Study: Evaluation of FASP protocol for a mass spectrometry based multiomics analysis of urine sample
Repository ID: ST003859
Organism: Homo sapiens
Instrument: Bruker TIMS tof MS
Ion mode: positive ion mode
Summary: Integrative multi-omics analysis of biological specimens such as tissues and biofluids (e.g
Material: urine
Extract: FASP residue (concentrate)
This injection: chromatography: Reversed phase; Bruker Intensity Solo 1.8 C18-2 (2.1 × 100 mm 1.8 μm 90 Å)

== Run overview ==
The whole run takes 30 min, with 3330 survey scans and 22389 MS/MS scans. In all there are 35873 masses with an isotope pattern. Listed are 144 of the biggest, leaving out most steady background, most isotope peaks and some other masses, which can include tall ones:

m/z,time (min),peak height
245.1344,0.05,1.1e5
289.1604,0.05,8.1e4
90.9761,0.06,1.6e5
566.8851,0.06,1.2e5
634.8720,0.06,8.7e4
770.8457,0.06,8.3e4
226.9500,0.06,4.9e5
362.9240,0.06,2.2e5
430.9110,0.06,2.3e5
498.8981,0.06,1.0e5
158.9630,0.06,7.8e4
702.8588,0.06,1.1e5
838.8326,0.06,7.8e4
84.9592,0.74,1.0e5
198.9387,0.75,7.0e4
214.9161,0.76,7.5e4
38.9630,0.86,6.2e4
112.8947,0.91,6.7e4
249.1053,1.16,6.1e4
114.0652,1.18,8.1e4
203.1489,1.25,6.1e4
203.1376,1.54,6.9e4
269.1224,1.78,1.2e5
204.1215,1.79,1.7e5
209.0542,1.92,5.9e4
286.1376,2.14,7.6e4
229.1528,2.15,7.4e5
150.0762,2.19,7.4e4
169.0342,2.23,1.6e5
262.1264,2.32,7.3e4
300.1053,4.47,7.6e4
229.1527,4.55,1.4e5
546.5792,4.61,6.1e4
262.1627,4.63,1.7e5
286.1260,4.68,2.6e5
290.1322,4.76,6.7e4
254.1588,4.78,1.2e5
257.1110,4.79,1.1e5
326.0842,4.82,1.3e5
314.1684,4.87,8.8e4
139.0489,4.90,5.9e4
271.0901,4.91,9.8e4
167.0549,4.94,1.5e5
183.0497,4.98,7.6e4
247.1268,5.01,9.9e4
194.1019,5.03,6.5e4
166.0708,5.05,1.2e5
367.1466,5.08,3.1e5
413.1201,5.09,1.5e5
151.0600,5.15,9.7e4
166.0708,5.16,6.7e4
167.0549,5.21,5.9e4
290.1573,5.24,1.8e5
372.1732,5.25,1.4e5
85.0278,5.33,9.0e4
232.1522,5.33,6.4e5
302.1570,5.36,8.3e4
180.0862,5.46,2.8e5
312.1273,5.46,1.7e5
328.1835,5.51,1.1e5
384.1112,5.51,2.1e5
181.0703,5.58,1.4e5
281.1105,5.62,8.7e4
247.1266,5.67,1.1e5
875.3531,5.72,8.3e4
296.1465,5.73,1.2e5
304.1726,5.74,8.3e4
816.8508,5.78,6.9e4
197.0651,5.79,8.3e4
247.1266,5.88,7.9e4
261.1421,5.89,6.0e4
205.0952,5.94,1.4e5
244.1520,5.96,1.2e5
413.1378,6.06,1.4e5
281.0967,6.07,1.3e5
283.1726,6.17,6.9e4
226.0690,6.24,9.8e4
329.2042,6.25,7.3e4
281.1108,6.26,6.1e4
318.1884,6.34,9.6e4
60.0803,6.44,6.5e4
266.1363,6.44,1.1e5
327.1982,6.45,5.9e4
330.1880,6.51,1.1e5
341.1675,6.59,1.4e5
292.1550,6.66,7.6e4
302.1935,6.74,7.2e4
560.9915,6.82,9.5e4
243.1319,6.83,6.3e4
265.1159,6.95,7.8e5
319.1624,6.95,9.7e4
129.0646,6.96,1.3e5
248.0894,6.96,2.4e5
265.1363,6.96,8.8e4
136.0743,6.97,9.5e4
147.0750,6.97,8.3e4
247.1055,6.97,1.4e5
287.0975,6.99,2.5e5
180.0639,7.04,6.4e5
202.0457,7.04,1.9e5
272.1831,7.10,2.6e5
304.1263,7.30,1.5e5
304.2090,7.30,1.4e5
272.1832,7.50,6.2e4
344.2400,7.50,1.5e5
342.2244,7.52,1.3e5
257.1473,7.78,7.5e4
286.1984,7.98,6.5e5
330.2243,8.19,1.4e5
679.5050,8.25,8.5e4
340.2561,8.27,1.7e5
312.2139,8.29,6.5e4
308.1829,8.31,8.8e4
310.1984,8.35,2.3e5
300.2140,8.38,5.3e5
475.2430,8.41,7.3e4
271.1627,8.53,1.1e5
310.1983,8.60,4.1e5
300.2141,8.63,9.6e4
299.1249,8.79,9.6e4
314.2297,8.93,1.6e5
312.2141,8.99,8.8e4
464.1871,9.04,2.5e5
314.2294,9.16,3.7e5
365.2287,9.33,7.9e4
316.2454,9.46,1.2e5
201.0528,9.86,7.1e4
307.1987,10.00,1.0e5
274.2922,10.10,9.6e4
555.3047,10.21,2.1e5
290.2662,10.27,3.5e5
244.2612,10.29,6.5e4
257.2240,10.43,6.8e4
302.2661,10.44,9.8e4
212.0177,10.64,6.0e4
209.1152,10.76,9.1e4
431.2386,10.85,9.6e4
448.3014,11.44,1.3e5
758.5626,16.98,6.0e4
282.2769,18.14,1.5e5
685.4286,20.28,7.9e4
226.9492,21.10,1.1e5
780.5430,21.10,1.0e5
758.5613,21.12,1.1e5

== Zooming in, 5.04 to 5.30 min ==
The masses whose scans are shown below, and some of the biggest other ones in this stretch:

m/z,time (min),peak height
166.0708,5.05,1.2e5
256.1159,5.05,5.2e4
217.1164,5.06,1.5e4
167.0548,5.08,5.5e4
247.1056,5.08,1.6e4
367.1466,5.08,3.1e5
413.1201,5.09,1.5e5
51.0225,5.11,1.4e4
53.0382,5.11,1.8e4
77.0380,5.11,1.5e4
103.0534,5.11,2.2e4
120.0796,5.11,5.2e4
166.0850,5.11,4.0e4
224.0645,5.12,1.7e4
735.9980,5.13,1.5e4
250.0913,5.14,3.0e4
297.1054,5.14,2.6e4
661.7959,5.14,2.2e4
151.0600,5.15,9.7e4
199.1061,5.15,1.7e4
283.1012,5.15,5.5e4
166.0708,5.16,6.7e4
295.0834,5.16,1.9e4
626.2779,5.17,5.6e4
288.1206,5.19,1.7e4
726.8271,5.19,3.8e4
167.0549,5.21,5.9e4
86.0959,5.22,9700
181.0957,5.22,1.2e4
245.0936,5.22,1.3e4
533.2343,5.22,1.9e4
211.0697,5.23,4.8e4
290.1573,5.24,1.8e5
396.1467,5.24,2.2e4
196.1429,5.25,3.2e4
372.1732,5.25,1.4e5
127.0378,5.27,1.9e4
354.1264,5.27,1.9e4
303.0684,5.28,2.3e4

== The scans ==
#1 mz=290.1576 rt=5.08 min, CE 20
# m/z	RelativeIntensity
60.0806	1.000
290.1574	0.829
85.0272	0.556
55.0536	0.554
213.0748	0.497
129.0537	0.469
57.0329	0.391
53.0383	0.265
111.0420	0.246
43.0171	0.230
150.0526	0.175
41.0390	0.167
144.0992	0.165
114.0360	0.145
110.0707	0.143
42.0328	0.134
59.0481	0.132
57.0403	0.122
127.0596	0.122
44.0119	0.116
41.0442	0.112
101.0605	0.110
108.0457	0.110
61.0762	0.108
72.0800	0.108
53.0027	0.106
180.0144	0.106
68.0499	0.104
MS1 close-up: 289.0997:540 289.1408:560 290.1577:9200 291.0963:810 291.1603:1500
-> [M+H]+ of CAR 6:1;O2, C13H23NO6 (rule-based lipid annotation).
Assigned peaks:
m/z 290.1574 C13H24NO6+ (precursor)
m/z 213.0748 C10H13O5+
m/z 129.0537 C6H9O3+ loss of C7H15NO3
m/z 85.0272 C4H5O2+
m/z 72.0800 C4H10N+
m/z 68.0499 C4H6N+
m/z 60.0806 C3H10N+
m/z 59.0481 C3H7O+
m/z 57.0329 C3H5O+
m/z 55.0536 C4H7+
m/z 53.0383 C4H5+
m/z 53.0027 C3HO+
m/z 44.0119 CH2NO+
m/z 43.0171 C2H3O+
m/z 42.0328 C2H4N+
m/z 41.0390 C3H5+

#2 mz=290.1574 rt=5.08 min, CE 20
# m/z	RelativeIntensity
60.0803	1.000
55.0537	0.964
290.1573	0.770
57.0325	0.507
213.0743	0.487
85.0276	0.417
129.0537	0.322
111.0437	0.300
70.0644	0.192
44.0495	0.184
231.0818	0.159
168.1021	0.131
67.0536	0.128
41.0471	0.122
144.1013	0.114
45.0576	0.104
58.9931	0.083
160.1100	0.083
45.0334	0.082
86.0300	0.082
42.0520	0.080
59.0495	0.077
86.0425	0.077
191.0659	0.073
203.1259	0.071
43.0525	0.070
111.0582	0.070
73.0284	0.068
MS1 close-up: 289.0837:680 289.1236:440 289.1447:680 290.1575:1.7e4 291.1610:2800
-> [M+H]+ of CAR 6:1;O2, C13H23NO6 (rule-based lipid annotation). The places of the oxygens and of any double bond are not determined.
Assigned peaks:
m/z 290.1573 C13H24NO6+ (precursor)
m/z 213.0743 C10H13O5+
m/z 203.1259 C10H19O4+ loss of C3H5NO2
m/z 160.1100 C11H14N+
m/z 144.1013 C7H14NO2+ loss of C6H10O4
m/z 129.0537 C6H9O3+ loss of C7H15NO3
m/z 111.0437 C6H7O2+ loss of C7H17NO4
m/z 85.0276 C4H5O2+
m/z 73.0284 C3H5O2+
m/z 70.0644 C4H8N+
m/z 67.0536 C5H7+
m/z 60.0803 C3H10N+
m/z 59.0495 C3H7O+
m/z 57.0325 C3H5O+
m/z 55.0537 C4H7+
m/z 45.0334 C2H5O+
m/z 44.0495 C2H6N+

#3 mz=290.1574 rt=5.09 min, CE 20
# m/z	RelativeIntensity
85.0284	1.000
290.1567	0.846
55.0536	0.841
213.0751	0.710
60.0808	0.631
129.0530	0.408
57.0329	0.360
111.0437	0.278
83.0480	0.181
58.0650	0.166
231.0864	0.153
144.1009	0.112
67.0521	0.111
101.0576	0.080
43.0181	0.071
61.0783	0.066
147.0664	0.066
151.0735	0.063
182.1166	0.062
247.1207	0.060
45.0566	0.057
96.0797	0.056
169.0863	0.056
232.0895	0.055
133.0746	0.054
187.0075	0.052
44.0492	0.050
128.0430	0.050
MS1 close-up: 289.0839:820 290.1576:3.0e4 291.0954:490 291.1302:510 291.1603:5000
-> CAR 6:1;O2, C13H23NO6, [M+H]+; acylcarnitine by its class-specific fragments.
Assigned peaks:
m/z 290.1567 C13H24NO6+ (precursor)
m/z 213.0751 C10H13O5+
m/z 182.1166 C10H16NO2+ loss of C3H8O4
m/z 151.0735 C9H11O2+
m/z 144.1009 C7H14NO2+ loss of C6H10O4
m/z 129.0530 C6H9O3+ loss of C7H15NO3
m/z 111.0437 C6H7O2+ loss of C7H17NO4
m/z 96.0797 C6H10N+ loss of C7H14O6
m/z 85.0284 C4H5O2+
m/z 83.0480 C5H7O+
m/z 60.0808 C3H10N+
m/z 58.0650 C3H8N+
m/z 57.0329 C3H5O+
m/z 55.0536 C4H7+
m/z 44.0492 C2H6N+
m/z 43.0181 C2H3O+

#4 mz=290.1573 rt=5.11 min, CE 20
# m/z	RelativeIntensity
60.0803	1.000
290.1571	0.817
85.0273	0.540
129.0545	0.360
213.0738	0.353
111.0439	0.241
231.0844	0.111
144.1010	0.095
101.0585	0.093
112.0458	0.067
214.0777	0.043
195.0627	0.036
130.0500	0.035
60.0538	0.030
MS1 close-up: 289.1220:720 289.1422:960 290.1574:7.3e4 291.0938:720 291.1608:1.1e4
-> Lipid: CAR 6:1;O2 (C13H23NO6, [M+H]+). The places of the oxygens and of any double bond are not determined.
Assigned peaks:
m/z 290.1571 C13H24NO6+ (precursor)
m/z 231.0844 C10H15O6+ loss of C3H9N
m/z 213.0738 C10H13O5+
m/z 144.1010 C7H14NO2+ loss of C6H10O4
m/z 129.0545 C6H9O3+ loss of C7H15NO3
m/z 111.0439 C6H7O2+ loss of C7H17NO4
m/z 101.0585 C5H9O2+ loss of C8H15NO4
m/z 85.0273 C4H5O2+
m/z 60.0803 C3H10N+

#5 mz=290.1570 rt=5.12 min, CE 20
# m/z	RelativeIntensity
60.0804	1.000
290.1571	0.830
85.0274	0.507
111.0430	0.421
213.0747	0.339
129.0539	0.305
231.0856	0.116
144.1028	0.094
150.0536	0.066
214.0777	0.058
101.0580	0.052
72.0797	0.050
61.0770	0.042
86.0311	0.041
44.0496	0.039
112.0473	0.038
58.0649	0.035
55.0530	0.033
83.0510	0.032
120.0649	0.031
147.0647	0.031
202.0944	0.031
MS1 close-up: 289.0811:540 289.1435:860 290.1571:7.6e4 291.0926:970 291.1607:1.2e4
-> Fragments are those of a acylcarnitine. Mass fits CAR 6:1;O2, C13H23NO6, as [M+H]+.
Assigned peaks:
m/z 290.1571 C13H24NO6+ (precursor)
m/z 231.0856 C10H15O6+ loss of C3H9N
m/z 213.0747 C10H13O5+
m/z 150.0536 C8H8NO2+
m/z 129.0539 C6H9O3+ loss of C7H15NO3
m/z 111.0430 C6H7O2+ loss of C7H17NO4
m/z 101.0580 C5H9O2+ loss of C8H15NO4
m/z 85.0274 C4H5O2+
m/z 72.0797 C4H10N+
m/z 60.0804 C3H10N+

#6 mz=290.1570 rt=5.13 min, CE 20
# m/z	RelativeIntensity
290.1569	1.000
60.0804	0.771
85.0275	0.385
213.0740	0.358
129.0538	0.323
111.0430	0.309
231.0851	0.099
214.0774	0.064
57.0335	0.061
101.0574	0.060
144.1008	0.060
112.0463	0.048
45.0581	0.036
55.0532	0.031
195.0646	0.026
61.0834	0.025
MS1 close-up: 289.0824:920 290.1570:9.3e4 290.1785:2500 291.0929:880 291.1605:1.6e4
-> acylcarnitine; CAR 6:1;O2; C13H23NO6; [M+H]+.
Assigned peaks:
m/z 290.1569 C13H24NO6+ (precursor)
m/z 231.0851 C10H15O6+ loss of C3H9N
m/z 213.0740 C10H13O5+
m/z 144.1008 C7H14NO2+ loss of C6H10O4
m/z 129.0538 C6H9O3+ loss of C7H15NO3
m/z 111.0430 C6H7O2+ loss of C7H17NO4
m/z 85.0275 C4H5O2+
m/z 60.0804 C3H10N+
m/z 57.0335 C3H5O+

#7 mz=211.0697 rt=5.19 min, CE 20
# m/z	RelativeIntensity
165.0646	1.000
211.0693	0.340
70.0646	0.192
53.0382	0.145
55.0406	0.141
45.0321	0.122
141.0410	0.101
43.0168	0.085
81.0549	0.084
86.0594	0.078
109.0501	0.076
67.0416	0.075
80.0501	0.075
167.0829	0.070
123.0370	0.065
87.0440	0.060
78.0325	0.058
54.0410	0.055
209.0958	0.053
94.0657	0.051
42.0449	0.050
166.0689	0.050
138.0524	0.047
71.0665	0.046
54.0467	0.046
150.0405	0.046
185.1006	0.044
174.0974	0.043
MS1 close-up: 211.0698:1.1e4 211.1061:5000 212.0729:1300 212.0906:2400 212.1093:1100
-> Tentative composition C9H11N2O4+.
Assigned peaks:
m/z 211.0693 C9H11N2O4+ (precursor)
m/z 165.0646 C8H9N2O2+ loss of CH2O2
m/z 141.0410 C6H7NO3+•
m/z 87.0440 C4H7O2+ loss of C5H4N2O2
m/z 86.0594 C4H8NO+ loss of C5H3NO3
m/z 78.0325 C5H4N+ loss of C4H7NO4
m/z 70.0646 C4H8N+ loss of C5H3NO4
m/z 53.0382 C4H5+ loss of C5H6N2O4
m/z 43.0168 C2H3O+ loss of C7H8N2O3

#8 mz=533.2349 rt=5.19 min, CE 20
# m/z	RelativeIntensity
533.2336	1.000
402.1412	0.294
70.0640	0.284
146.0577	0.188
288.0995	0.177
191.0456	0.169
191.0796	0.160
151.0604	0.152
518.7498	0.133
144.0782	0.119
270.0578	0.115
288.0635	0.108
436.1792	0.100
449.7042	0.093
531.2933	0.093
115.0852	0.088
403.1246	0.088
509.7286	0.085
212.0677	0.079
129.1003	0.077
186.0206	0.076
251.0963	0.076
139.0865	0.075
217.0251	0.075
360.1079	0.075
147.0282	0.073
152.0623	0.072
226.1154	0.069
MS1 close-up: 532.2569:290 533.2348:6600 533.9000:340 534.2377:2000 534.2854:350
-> Fragments with one fitting formula: 151.0604 C6H7N4O+, 147.0282 C5H7O5+.

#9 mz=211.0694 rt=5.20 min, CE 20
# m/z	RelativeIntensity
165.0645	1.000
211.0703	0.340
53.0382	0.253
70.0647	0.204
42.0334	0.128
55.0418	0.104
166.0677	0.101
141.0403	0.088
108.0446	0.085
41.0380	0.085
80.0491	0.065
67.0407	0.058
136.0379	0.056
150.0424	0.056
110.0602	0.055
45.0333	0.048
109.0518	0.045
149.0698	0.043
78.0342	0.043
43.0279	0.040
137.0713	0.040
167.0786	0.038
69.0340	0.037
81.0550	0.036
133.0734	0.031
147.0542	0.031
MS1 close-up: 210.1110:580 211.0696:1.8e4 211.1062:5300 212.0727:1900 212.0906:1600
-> C9H11N2O4+; most likely C9H10N2O4 as [M+H]+. No structure assigned. Likely class: Carboxylic acids and derivatives.
Assigned peaks:
m/z 211.0703 C9H11N2O4+ (precursor)
m/z 165.0645 C8H9N2O2+ loss of CH2O2
m/z 149.0698 C8H9N2O+ loss of CH2O3
m/z 136.0379 C7H6NO2+ loss of C2H5NO2
m/z 110.0602 C6H8NO+ loss of C3H3NO3
m/z 108.0446 C6H6NO+ loss of C3H5NO3
m/z 80.0491 C5H6N+ loss of C4H5NO4
m/z 78.0342 C5H4N+ loss of C4H7NO4
m/z 70.0647 C4H8N+ loss of C5H3NO4
m/z 53.0382 C4H5+ loss of C5H6N2O4
m/z 45.0333 C2H5O+ loss of C7H6N2O3
m/z 42.0334 C2H4N+ loss of C7H7NO4
m/z 41.0380 C3H5+ loss of C6H6N2O4

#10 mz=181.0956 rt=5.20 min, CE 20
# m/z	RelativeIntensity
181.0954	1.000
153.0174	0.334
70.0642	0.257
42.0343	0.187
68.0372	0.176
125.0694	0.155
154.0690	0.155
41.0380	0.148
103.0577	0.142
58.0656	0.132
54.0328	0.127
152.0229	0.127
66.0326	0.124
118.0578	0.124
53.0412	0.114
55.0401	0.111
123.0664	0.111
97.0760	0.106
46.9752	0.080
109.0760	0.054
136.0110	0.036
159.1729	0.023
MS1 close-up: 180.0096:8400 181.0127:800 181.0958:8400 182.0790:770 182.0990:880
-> Tentative composition C9H13N2O2+. A better scan would help confirm this.
Assigned peaks:
m/z 181.0954 C9H13N2O2+ (precursor)
m/z 125.0694 C6H9N2O+ loss of C3H4O
m/z 123.0664 C7H9NO+•
m/z 109.0760 C6H9N2+ loss of C3H4O2
m/z 97.0760 C5H9N2+ loss of C4H4O2
m/z 70.0642 C4H8N+ loss of C5H5NO2
m/z 66.0326 C4H4N+ loss of C5H9NO2
m/z 58.0656 C3H8N+ loss of C6H5NO2
m/z 54.0328 C3H4N+ loss of C6H9NO2
m/z 42.0343 C2H4N+ loss of C7H9NO2
m/z 41.0380 C3H5+ loss of C6H8N2O2

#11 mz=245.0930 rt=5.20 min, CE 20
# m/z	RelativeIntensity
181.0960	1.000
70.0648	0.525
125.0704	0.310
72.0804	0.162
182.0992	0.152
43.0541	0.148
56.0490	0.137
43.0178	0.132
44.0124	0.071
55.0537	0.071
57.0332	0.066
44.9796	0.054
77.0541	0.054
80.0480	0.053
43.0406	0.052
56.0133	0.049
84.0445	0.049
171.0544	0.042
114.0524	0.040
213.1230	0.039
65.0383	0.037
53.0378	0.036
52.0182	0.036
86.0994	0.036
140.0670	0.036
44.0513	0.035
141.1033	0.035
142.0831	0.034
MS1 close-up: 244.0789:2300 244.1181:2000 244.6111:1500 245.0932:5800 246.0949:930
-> Tentative composition C10H17N2O3S+.
Assigned peaks:
m/z 181.0960 C9H13N2O2+ loss of CH4OS
m/z 125.0704 C6H9N2O+ loss of C4H8O2S
m/z 84.0445 C4H6NO+ loss of C6H11NO2S
m/z 80.0480 C5H6N+ loss of C5H11NO3S
m/z 72.0804 C4H10N+ loss of C6H7NO3S
m/z 70.0648 C4H8N+ loss of C6H9NO3S
m/z 57.0332 C3H5O+ loss of C7H12N2O2S
m/z 56.0490 C3H6N+ loss of C7H11NO3S
m/z 56.0133 C2H2NO+ loss of C8H15NO2S
m/z 55.0537 C4H7+ loss of C6H10N2O3S
m/z 44.9796 CHS+
m/z 44.0124 CH2NO+
m/z 43.0541 C3H7+
m/z 43.0178 C2H3O+
Chance of each structure for C10H16N2O3S [M+H]+:
Cyclo(L-Pro-OMet), C[S+]([O-])CCC1NC(=O)C2CCCN2C1=O (0.20)
not listed (0.80)

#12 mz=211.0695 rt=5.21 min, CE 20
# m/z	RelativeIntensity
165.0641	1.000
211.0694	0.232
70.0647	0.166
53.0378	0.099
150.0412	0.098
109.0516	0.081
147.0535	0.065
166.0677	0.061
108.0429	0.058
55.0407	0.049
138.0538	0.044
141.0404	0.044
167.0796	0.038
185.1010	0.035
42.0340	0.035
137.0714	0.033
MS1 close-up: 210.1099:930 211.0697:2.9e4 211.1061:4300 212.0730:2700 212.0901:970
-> Composition C9H11N2O4+; not identified further. Likely class: Carboxylic acids and derivatives.
Assigned peaks:
m/z 211.0694 C9H11N2O4+ (precursor)
m/z 165.0641 C8H9N2O2+ loss of CH2O2
m/z 147.0535 C8H7N2O+ loss of CH2O2 + H2O
m/z 138.0538 C7H8NO2+ loss of C2H3NO2
m/z 108.0429 C6H6NO+ loss of C3H5NO3
m/z 70.0647 C4H8N+ loss of C5H3NO4
m/z 53.0378 C4H5+ loss of C5H6N2O4

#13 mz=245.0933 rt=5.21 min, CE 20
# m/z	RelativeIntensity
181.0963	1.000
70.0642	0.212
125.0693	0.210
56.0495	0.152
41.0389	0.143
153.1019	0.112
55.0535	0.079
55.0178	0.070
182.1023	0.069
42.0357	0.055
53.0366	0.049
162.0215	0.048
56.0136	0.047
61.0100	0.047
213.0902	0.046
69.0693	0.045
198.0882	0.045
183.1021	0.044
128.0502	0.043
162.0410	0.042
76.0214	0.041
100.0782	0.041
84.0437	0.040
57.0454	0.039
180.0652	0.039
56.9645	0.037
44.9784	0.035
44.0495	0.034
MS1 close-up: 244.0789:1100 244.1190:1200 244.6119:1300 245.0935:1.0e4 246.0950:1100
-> Tentative composition C10H17N2O3S+. Likely class: Carboxylic acids and derivatives.
Assigned peaks:
m/z 181.0963 C9H13N2O2+ loss of CH4OS
m/z 162.0215 C5H8NO3S+ loss of C5H9N
m/z 153.1019 C8H13N2O+ loss of C2H4O2S
m/z 125.0693 C6H9N2O+ loss of C4H8O2S
m/z 84.0437 C4H6NO+ loss of C6H11NO2S
m/z 76.0214 C2H6NS+ loss of C8H11NO3
m/z 70.0642 C4H8N+ loss of C6H9NO3S
m/z 69.0693 C5H9+ loss of C5H8N2O3S
m/z 61.0100 C2H5S+ loss of C8H12N2O3
m/z 56.0495 C3H6N+ loss of C7H11NO3S
m/z 56.0136 C2H2NO+ loss of C8H15NO2S
m/z 55.0535 C4H7+ loss of C6H10N2O3S
m/z 55.0178 C3H3O+ loss of C7H14N2O2S
m/z 41.0389 C3H5+
Chance of each structure for C10H16N2O3S [M+H]+:
Cyclo(L-Pro-OMet), C[S+]([O-])CCC1NC(=O)C2CCCN2C1=O (0.34)
CS(=O)CCN1CC(=O)N2CCCC2C1=O (0.05)
not listed (0.61)

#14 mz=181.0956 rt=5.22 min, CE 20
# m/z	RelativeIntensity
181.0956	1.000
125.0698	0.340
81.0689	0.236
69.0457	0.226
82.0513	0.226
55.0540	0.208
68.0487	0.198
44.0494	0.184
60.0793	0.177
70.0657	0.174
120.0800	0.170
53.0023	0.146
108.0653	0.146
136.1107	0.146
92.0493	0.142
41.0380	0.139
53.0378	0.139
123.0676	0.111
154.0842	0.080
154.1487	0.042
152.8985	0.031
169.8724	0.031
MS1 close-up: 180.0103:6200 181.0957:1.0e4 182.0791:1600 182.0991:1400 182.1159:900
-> Elutes with scan 13, which has this ion among its fragments, so it may be a piece formed before the scan. Going by this scan only: Tentative composition C9H13N2O2+.
Assigned peaks:
m/z 181.0956 C9H13N2O2+ (precursor)
m/z 154.0842 C8H12NO2+ loss of HCN
m/z 125.0698 C6H9N2O+ loss of C3H4O
m/z 123.0676 C7H9NO+•
m/z 120.0800 C8H10N+ loss of CH3NO2
m/z 92.0493 C6H6N+ loss of C3H7NO2
m/z 81.0689 C6H9+ loss of C3H4N2O2
m/z 68.0487 C4H6N+ loss of C5H7NO2
m/z 55.0540 C4H7+ loss of C5H6N2O2
m/z 53.0378 C4H5+ loss of C5H8N2O2
m/z 53.0023 C3HO+ loss of C6H12N2O
m/z 44.0494 C2H6N+ loss of C7H7NO2
m/z 41.0380 C3H5+ loss of C6H8N2O2

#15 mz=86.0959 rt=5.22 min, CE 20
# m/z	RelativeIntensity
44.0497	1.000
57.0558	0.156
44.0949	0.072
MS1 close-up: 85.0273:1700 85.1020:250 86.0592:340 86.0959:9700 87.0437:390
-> Tentative composition C5H12N+. May be an in-source fragment.
Assigned peaks:
m/z 44.0497 C2H6N+ loss of C3H6

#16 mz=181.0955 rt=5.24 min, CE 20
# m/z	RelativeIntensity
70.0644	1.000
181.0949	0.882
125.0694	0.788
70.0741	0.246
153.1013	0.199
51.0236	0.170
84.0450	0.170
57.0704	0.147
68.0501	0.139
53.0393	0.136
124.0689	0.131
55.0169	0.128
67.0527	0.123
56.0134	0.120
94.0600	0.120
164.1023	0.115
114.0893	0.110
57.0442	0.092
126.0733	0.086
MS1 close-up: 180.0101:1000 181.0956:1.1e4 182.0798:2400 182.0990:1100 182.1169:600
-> Comes out with scan 13, whose fragments include this mass, so it may be a piece formed before the scan. Going by this scan only: Tentative composition C9H13N2O2+.
Assigned peaks:
m/z 181.0949 C9H13N2O2+ (precursor)
m/z 153.1013 C8H13N2O+ loss of CO
m/z 125.0694 C6H9N2O+ loss of C3H4O
m/z 70.0644 C4H8N+ loss of C5H5NO2
m/z 67.0527 C5H7+ loss of C4H6N2O2
m/z 57.0704 C4H9+ loss of C5H4N2O2
m/z 57.0442 C2H5N2+ loss of C7H8O2
m/z 56.0134 C2H2NO+ loss of C7H11NO
m/z 55.0169 C3H3O+ loss of C6H10N2O

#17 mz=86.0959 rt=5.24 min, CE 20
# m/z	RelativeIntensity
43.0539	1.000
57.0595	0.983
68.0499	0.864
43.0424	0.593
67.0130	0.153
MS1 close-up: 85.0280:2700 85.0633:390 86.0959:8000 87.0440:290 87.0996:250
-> Tentative composition C5H12N+. A better scan would help confirm this. Some main peaks are unassigned, so the spectrum may be mixed.

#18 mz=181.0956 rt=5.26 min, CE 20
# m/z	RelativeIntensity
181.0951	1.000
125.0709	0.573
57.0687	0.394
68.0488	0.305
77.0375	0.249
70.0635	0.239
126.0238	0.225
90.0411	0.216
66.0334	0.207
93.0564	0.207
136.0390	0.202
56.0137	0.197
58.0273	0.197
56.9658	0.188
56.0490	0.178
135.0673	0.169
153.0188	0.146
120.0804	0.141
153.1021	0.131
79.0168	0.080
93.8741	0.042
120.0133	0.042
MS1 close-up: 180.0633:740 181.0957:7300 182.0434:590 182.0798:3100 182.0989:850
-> Elutes with scan 13, which has this ion among its fragments, so it may be a piece broken off in the ion source. Without that clue: Tentative composition C9H13N2O2+.
Assigned peaks:
m/z 181.0951 C9H13N2O2+ (precursor)
m/z 153.1021 C8H13N2O+ loss of CO
m/z 136.0390 C7H6NO2+ loss of C2H7N
m/z 135.0673 C8H9NO+•
m/z 125.0709 C6H9N2O+ loss of C3H4O
m/z 120.0804 C8H10N+ loss of CH3NO2
m/z 93.0564 C6H7N+•
m/z 79.0168 C5H3O+ loss of C4H10N2O
m/z 77.0375 C6H5+ loss of C3H8N2O2
m/z 68.0488 C4H6N+ loss of C5H7NO2
m/z 66.0334 C4H4N+ loss of C5H9NO2
m/z 57.0687 C4H9+ loss of C5H4N2O2
m/z 56.0490 C3H6N+ loss of C6H7NO2

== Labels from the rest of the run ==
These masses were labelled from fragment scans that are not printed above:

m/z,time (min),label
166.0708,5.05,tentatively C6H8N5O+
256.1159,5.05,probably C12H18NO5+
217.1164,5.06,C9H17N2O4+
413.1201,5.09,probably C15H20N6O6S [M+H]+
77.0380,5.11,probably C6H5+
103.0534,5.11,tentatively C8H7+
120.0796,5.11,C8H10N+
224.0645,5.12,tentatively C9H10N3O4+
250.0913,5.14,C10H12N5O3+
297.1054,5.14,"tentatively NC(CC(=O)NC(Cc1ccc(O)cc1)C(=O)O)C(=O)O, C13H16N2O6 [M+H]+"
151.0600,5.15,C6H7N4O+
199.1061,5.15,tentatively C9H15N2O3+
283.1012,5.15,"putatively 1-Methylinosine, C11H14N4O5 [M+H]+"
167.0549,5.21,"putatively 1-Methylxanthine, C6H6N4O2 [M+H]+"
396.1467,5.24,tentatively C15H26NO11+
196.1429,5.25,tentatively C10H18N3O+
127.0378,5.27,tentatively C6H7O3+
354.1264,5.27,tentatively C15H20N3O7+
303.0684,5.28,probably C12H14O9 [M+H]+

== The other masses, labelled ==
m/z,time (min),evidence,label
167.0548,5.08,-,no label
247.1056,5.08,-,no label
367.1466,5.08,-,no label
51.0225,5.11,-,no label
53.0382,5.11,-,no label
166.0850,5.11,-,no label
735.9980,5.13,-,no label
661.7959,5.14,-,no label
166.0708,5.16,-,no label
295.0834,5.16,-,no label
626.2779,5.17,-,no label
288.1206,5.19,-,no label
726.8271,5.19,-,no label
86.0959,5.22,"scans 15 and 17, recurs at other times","tentatively C5H12N+ (perhaps background, or a peak's tail)"
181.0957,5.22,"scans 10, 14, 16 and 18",tentatively C9H13N2O2+
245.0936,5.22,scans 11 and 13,tentatively C10H17N2O3S+
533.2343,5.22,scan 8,no label
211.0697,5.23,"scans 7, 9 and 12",probably C9H10N2O4 [M+H]+
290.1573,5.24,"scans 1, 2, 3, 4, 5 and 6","CAR 6:1;O2, C13H23NO6 [M+H]+"
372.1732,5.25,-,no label